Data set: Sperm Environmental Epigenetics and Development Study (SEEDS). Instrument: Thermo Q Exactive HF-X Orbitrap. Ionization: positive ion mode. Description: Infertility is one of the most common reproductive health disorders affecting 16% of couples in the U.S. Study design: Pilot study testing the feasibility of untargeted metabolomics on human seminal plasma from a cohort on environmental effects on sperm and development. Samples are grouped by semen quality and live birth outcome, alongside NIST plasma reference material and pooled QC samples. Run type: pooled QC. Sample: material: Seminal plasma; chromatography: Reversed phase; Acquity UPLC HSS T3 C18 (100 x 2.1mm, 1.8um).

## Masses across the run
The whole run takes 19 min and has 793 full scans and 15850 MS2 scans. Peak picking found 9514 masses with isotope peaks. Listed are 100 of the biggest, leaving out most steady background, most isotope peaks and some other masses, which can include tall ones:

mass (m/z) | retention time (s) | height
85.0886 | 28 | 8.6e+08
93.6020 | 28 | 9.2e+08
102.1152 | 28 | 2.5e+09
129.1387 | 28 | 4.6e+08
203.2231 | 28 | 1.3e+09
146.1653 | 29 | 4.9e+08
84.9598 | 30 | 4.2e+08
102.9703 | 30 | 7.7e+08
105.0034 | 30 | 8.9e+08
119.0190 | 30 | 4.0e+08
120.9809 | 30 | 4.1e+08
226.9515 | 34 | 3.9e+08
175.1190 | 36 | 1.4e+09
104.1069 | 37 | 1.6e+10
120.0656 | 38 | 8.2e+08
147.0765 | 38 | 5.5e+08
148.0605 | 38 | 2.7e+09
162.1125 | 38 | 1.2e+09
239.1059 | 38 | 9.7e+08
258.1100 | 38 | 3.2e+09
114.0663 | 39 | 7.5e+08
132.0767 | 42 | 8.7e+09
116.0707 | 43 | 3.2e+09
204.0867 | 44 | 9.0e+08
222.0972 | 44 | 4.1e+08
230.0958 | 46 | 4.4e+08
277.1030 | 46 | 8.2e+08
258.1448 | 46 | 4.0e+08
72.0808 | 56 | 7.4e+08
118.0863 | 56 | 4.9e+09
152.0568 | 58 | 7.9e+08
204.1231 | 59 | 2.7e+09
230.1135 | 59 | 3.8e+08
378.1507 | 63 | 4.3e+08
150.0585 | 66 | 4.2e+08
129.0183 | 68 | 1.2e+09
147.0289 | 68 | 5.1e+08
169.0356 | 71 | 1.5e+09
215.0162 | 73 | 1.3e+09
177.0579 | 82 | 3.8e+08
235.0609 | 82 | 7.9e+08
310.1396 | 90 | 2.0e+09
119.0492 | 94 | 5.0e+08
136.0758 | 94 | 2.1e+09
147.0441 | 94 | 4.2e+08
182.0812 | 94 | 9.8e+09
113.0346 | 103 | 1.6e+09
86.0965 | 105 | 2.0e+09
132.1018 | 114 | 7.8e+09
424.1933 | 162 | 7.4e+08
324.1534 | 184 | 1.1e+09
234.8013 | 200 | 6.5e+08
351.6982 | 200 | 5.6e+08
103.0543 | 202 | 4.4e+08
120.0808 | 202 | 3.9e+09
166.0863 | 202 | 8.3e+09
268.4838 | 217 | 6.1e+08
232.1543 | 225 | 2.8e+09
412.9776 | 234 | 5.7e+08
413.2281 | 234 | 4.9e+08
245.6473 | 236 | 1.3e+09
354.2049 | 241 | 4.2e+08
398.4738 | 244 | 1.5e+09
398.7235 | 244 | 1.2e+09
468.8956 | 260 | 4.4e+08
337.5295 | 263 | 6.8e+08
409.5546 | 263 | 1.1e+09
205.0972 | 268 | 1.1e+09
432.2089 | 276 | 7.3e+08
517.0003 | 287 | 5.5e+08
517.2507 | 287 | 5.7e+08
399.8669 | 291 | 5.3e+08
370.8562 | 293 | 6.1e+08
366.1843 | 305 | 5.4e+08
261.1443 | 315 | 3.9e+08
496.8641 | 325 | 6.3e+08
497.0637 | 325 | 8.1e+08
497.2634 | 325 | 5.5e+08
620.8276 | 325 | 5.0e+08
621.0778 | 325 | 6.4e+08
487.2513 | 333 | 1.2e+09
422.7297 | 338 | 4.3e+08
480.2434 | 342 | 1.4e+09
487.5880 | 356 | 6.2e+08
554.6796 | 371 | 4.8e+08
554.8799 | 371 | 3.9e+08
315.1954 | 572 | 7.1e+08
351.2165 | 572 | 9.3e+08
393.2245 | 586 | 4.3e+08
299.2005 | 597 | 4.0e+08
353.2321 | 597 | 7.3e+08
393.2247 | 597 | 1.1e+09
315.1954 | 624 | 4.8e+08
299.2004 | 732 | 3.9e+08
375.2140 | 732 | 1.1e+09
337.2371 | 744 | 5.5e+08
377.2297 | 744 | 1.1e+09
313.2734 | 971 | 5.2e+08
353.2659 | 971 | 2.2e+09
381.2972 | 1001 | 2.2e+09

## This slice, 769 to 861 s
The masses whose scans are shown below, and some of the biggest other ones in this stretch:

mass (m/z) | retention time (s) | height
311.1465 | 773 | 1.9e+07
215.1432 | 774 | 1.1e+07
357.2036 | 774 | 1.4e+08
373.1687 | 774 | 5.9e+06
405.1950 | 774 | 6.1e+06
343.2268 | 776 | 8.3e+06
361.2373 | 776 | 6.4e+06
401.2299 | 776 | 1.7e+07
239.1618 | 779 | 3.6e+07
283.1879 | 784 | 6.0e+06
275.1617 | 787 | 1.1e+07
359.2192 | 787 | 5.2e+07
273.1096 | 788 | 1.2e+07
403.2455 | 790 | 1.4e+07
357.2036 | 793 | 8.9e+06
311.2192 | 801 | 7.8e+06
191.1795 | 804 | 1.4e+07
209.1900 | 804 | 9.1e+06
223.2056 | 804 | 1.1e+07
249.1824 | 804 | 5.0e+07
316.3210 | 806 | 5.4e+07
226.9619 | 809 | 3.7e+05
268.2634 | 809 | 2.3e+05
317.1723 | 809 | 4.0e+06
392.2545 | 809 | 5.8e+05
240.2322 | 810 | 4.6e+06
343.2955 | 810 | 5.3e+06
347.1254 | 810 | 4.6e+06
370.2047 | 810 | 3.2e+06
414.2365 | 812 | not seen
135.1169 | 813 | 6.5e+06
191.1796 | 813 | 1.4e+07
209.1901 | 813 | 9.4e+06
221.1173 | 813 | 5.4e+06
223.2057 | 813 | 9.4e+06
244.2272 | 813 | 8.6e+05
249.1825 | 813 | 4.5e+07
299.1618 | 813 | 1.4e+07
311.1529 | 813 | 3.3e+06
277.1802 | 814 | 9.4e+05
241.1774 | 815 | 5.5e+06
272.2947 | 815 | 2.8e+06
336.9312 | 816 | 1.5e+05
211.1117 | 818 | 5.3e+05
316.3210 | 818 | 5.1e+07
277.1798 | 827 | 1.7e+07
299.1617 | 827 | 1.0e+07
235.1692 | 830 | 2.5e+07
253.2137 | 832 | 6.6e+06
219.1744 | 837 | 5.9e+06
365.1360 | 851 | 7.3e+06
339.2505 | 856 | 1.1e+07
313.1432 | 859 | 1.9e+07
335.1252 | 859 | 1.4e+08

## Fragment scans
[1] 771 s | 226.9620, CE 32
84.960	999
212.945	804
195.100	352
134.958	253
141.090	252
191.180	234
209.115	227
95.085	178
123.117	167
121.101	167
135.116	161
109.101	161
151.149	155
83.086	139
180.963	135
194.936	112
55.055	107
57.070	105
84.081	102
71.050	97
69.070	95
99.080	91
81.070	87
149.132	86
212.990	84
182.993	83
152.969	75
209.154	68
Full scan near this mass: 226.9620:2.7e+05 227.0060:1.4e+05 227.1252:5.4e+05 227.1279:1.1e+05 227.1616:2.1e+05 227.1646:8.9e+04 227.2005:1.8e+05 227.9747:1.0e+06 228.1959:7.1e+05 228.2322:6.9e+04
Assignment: Unknown. The spectrum may be mixed.

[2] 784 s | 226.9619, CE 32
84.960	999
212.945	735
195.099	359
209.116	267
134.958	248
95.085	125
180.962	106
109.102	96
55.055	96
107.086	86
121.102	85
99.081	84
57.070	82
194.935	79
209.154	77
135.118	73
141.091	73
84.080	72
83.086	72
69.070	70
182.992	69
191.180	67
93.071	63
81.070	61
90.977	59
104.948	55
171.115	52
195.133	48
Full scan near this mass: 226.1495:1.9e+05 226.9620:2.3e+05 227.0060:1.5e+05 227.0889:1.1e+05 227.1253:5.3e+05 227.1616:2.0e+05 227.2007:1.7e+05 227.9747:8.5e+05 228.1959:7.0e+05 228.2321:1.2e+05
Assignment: No confident match or formula. The spectrum may be mixed.

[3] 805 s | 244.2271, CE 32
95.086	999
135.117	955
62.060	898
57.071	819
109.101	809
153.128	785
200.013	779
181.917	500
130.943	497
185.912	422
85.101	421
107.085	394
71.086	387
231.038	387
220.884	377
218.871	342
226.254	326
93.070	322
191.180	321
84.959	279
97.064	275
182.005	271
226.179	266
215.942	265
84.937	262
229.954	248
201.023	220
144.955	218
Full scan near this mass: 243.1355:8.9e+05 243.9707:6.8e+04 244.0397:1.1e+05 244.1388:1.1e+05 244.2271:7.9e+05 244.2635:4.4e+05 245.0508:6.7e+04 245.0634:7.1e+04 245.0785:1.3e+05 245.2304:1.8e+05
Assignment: Lipid: NAE 12:0 (C14H29NO2, [M+H]+).
Peak formulas, by exact mass:
  57.071 C4H9+
  62.060 C2H8NO+
  71.086 C5H11+
  85.101 C6H13+
  93.070 C7H9+
  95.086 C7H11+
  97.064 C6H9O+
  107.085 C8H11+
  109.101 C8H13+
  191.180 C14H23+

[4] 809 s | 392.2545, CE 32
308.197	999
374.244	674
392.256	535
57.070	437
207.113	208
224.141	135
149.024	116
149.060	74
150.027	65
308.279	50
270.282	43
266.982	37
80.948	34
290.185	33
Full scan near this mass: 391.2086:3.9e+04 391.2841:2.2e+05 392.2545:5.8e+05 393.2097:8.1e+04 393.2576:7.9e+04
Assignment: C21H34N3O4+; most likely C21H33N3O4 as [M+H]+. No structure assigned.
Peak formulas, by exact mass:
  57.070 C4H9+
  149.024 C8H5O3+
  149.060 C9H9O2+
  207.113 C11H15N2O2+
  224.141 C13H20O3+•
  308.197 C16H26N3O3+
  374.244 C21H32N3O3+
  392.256 C21H34N3O4+ precursor
Chance of each structure for C21H33N3O4 [M+H]+:
  CC(C)(C)C(=O)Nc1cc(NC(=O)C(C)(C)C)c(O)c(NC(=O)C(C)(C)C)c1 (in silico), p=0.19
  not listed, p=0.81

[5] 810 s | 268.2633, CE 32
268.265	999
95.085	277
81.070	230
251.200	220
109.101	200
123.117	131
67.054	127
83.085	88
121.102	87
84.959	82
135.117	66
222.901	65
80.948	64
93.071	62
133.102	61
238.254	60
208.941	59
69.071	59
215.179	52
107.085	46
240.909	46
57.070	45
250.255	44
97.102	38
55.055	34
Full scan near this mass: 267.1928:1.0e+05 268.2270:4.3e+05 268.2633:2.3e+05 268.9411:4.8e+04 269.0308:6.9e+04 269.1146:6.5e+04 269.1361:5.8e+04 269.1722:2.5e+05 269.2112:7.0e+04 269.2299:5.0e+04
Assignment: C17H34NO+; most likely C17H33NO as [M+H]+. No structure assigned. The spectrum may be mixed.
Peak formulas, by exact mass:
  55.055 C4H7+
  57.070 C4H9+
  67.054 C5H7+
  69.071 C5H9+
  81.070 C6H9+
  83.085 C6H11+
  93.071 C7H9+
  95.085 C7H11+
  97.102 C7H13+
  107.085 C8H11+
  109.101 C8H13+
  121.102 C9H13+
  123.117 C9H15+
  133.102 C10H13+
  135.117 C10H15+
  238.254 C16H32N+
  268.265 C17H34NO+ precursor

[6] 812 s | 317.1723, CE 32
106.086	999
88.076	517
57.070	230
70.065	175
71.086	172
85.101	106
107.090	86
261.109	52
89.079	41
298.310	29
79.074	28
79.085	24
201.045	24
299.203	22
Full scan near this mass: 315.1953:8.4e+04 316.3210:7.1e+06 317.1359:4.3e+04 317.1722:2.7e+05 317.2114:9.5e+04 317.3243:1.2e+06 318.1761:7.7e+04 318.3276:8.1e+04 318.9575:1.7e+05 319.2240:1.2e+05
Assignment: By mass alone: 106.086 C4H12NO2+, 88.076 C4H10NO+, 85.101 C6H13+, 71.086 C5H11+, 70.065 C4H8N+, 57.070 C4H9+. The spectrum may be mixed.

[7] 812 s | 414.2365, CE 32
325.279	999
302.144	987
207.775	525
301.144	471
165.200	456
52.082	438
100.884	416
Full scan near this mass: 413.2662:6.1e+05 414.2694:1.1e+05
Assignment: Best ion formula, uncertain: C21H33N3NaO4+. Another ion of the same compound would help confirm this.

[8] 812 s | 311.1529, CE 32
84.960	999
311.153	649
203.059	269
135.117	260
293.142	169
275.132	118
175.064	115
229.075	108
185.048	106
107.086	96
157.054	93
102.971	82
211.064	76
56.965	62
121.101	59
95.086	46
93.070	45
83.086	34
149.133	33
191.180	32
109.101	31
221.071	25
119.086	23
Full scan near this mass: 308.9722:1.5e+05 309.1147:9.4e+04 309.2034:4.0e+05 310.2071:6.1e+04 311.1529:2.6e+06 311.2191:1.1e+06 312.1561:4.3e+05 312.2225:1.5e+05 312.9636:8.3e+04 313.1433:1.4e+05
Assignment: Losses from the precursor: H2O to 293.142, 2 H2O to 275.132. By mass alone: 135.117 C10H15+, 121.101 C9H13+, 107.086 C8H11+.

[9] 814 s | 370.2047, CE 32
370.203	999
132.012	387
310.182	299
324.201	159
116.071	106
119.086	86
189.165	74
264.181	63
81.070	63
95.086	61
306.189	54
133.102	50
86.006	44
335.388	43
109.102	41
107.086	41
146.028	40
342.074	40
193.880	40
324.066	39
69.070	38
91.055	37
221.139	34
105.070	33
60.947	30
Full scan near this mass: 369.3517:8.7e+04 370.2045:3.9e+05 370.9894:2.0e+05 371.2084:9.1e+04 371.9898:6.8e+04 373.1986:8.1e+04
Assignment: Losses from the precursor: CH2O2 + H2O to 306.189. By mass alone: 133.102 C10H13+, 119.086 C9H11+, 116.071 C5H10NO2+, 109.102 C8H13+, 107.086 C8H11+, 105.070 C8H9+, 95.086 C7H11+, 81.070 C6H9+, 69.070 C5H9+.

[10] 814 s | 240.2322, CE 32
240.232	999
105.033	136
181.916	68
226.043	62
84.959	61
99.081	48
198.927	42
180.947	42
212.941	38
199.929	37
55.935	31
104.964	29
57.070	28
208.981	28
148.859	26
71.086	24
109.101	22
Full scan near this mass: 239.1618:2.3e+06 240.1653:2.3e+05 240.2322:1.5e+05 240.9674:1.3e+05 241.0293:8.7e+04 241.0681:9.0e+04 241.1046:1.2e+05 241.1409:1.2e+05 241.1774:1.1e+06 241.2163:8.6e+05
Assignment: Best ion formula, uncertain: C15H30NO+. The spectrum may be mixed.

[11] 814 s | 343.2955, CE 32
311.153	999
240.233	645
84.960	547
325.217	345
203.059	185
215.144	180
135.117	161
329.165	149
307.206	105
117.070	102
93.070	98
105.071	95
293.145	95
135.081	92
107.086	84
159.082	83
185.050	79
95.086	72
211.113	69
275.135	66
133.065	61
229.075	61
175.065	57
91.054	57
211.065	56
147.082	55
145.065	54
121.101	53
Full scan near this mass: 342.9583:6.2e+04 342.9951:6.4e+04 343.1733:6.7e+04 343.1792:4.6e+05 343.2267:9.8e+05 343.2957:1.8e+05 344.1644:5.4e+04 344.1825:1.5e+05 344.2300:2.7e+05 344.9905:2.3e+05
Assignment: Composition C19H39N2O3+; not identified further. A better scan would help confirm this. Some main peaks are unassigned, so the spectrum may be mixed. The spectrum may be mixed.

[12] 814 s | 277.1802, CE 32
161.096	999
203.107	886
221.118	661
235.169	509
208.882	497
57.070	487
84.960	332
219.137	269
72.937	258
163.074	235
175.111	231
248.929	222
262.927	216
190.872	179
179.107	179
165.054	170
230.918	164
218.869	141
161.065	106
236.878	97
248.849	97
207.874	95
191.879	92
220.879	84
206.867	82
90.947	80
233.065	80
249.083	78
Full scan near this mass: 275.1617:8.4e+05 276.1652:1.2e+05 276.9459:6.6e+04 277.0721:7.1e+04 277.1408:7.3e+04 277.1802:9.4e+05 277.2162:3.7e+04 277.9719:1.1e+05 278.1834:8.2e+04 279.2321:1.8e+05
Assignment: Losses from the precursor: C4H8 to 221.118. Ranked ion formulas (unconfirmed): C17H25O3+, score 0.52. Under C17H25O3+: assigned ions: 235.169 C15H23O2+, 221.118 C13H17O3+, 219.137 C14H19O2+, 203.107 C13H15O2+, 179.107 C11H15O2+, 161.096 C11H13O+, 57.070 C4H9+.

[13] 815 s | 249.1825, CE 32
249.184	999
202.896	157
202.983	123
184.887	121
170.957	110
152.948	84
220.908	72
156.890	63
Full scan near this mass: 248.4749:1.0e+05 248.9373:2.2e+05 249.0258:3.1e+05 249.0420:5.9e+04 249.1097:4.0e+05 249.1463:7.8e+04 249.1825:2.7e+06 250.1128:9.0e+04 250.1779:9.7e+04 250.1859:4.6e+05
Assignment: Likely inorganic or metal-containing ion.

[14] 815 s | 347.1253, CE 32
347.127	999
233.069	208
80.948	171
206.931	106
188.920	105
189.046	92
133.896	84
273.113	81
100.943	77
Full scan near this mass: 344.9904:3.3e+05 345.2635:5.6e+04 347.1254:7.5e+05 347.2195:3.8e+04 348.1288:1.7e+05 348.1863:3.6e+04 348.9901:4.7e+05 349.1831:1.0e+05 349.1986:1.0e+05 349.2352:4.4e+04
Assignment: Best ion formula, uncertain: C20H20NaO4+. Another ion of the same compound would help confirm this.

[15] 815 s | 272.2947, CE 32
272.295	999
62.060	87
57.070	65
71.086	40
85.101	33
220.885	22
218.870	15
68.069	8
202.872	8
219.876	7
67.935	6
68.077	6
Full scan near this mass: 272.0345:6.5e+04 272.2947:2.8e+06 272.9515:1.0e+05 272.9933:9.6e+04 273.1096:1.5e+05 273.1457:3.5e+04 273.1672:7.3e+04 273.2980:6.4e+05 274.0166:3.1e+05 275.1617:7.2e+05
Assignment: C17H38NO+; most likely C17H37NO as [M+H]+. No structure assigned.
Peak formulas, by exact mass:
  57.070 C4H9+
  62.060 C2H8NO+
  71.086 C5H11+
  85.101 C6H13+
  272.295 C17H38NO+ precursor
Chance of each structure for C17H37NO [M+H]+:
  CCCCCCCCCCCCCC(C)NCCO (in silico), p=0.12
  2-pentadecoxyethanamine, CCCCCCCCCCCCCCCOCCN, p=0.10
  not listed, p=0.78

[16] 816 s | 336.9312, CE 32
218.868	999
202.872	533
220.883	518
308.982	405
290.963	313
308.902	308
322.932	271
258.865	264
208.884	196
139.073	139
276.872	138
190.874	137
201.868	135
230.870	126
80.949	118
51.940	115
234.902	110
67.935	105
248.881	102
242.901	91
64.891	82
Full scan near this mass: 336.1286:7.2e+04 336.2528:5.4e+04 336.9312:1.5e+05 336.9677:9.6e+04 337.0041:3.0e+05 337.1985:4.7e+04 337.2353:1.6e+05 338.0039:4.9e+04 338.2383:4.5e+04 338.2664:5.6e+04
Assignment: Likely inorganic or metal-containing ion. The spectrum may be mixed.

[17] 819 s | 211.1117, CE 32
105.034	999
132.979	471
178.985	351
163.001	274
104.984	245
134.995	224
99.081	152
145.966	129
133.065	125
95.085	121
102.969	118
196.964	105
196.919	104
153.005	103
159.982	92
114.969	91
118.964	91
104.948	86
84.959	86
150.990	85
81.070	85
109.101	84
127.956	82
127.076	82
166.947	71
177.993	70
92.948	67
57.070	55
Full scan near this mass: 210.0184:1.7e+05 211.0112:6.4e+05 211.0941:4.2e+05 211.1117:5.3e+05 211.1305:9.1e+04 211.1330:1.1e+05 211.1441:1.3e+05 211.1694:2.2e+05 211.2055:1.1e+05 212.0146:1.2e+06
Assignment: By mass alone: 57.070 C4H9+. The spectrum may be mixed.

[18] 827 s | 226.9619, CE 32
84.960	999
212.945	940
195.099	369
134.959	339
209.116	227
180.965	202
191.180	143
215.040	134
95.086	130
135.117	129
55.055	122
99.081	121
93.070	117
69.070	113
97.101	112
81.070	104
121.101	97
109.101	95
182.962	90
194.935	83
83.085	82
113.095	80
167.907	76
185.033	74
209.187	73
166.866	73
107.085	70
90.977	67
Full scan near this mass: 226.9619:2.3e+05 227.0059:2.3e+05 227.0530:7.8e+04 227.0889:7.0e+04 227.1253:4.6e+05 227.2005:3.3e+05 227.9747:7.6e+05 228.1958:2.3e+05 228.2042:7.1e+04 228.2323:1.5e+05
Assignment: No confident match or formula. The spectrum may be mixed.

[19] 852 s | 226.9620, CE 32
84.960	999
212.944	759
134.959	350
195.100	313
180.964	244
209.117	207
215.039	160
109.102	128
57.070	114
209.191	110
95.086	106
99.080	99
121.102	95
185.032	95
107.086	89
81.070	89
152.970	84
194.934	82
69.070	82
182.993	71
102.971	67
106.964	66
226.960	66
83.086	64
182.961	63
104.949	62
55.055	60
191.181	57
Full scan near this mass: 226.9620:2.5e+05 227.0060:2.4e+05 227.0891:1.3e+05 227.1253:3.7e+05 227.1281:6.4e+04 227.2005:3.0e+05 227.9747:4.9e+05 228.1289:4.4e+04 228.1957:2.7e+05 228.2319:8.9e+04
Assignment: No confident match or formula. The spectrum may be mixed.

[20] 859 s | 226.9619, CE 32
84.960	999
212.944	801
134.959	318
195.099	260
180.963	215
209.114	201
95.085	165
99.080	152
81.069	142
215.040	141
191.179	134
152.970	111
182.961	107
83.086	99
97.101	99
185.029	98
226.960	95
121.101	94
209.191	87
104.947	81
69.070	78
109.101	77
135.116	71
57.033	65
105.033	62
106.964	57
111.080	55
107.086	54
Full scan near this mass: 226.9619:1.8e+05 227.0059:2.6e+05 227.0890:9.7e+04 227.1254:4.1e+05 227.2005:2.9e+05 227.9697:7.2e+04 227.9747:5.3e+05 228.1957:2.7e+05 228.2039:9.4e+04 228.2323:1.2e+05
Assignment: No confident match or formula. The spectrum may be mixed.

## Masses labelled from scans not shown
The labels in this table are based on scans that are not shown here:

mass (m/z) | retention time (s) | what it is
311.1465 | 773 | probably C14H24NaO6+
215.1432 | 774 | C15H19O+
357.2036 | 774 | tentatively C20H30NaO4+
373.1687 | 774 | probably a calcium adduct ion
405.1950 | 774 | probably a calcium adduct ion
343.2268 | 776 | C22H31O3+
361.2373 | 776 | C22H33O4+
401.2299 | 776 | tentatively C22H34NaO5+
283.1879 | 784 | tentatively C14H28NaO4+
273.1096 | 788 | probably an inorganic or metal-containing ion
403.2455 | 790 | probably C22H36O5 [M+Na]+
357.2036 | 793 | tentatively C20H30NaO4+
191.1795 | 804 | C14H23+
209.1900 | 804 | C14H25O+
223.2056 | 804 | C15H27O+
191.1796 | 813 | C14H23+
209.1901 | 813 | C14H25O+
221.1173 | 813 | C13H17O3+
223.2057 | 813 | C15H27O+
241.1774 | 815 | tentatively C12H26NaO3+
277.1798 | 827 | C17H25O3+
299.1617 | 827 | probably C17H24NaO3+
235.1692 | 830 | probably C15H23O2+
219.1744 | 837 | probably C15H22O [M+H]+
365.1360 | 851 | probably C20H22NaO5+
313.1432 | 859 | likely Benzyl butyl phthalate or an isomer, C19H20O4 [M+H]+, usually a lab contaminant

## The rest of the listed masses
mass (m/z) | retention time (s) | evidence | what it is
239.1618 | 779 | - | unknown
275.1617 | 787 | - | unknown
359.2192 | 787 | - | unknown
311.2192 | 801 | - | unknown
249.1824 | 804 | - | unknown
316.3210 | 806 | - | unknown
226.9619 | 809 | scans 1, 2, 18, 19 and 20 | unknown
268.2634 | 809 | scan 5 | probably C17H33NO [M+H]+ (the spectrum may be mixed)
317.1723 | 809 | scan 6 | unknown
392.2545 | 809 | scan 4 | probably C21H33N3O4 [M+H]+
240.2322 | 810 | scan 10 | tentatively C15H30NO+ (the spectrum may be mixed)
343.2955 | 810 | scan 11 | probably C19H39N2O3+ (the spectrum may be mixed)
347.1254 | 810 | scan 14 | tentatively C20H20NaO4+
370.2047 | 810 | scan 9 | unknown
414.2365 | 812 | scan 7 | tentatively C21H33N3NaO4+ (not in the survey scan, so doubtful)
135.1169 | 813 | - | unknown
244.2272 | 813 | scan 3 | NAE 12:0, C14H29NO2 [M+H]+
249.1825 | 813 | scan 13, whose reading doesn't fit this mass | unknown
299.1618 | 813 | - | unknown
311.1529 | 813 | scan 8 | unknown
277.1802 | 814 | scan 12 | unknown
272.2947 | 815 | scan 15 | probably C17H37NO [M+H]+
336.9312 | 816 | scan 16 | probably an inorganic or metal-containing ion
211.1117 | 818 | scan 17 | unknown
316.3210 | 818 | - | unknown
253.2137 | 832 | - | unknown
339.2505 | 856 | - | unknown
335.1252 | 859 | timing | probably [M+Na]+ of the molecule that gives 313.1432 (likely Benzyl butyl phthalate or an isomer), usually a lab contaminant

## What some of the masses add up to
- At 859 s, 2 masses probably come from one molecule, likely Benzyl butyl phthalate or an isomer (C19H20O4), usually a lab contaminant: 313.1432 [M+H]+ and 335.1252 [M+Na]+.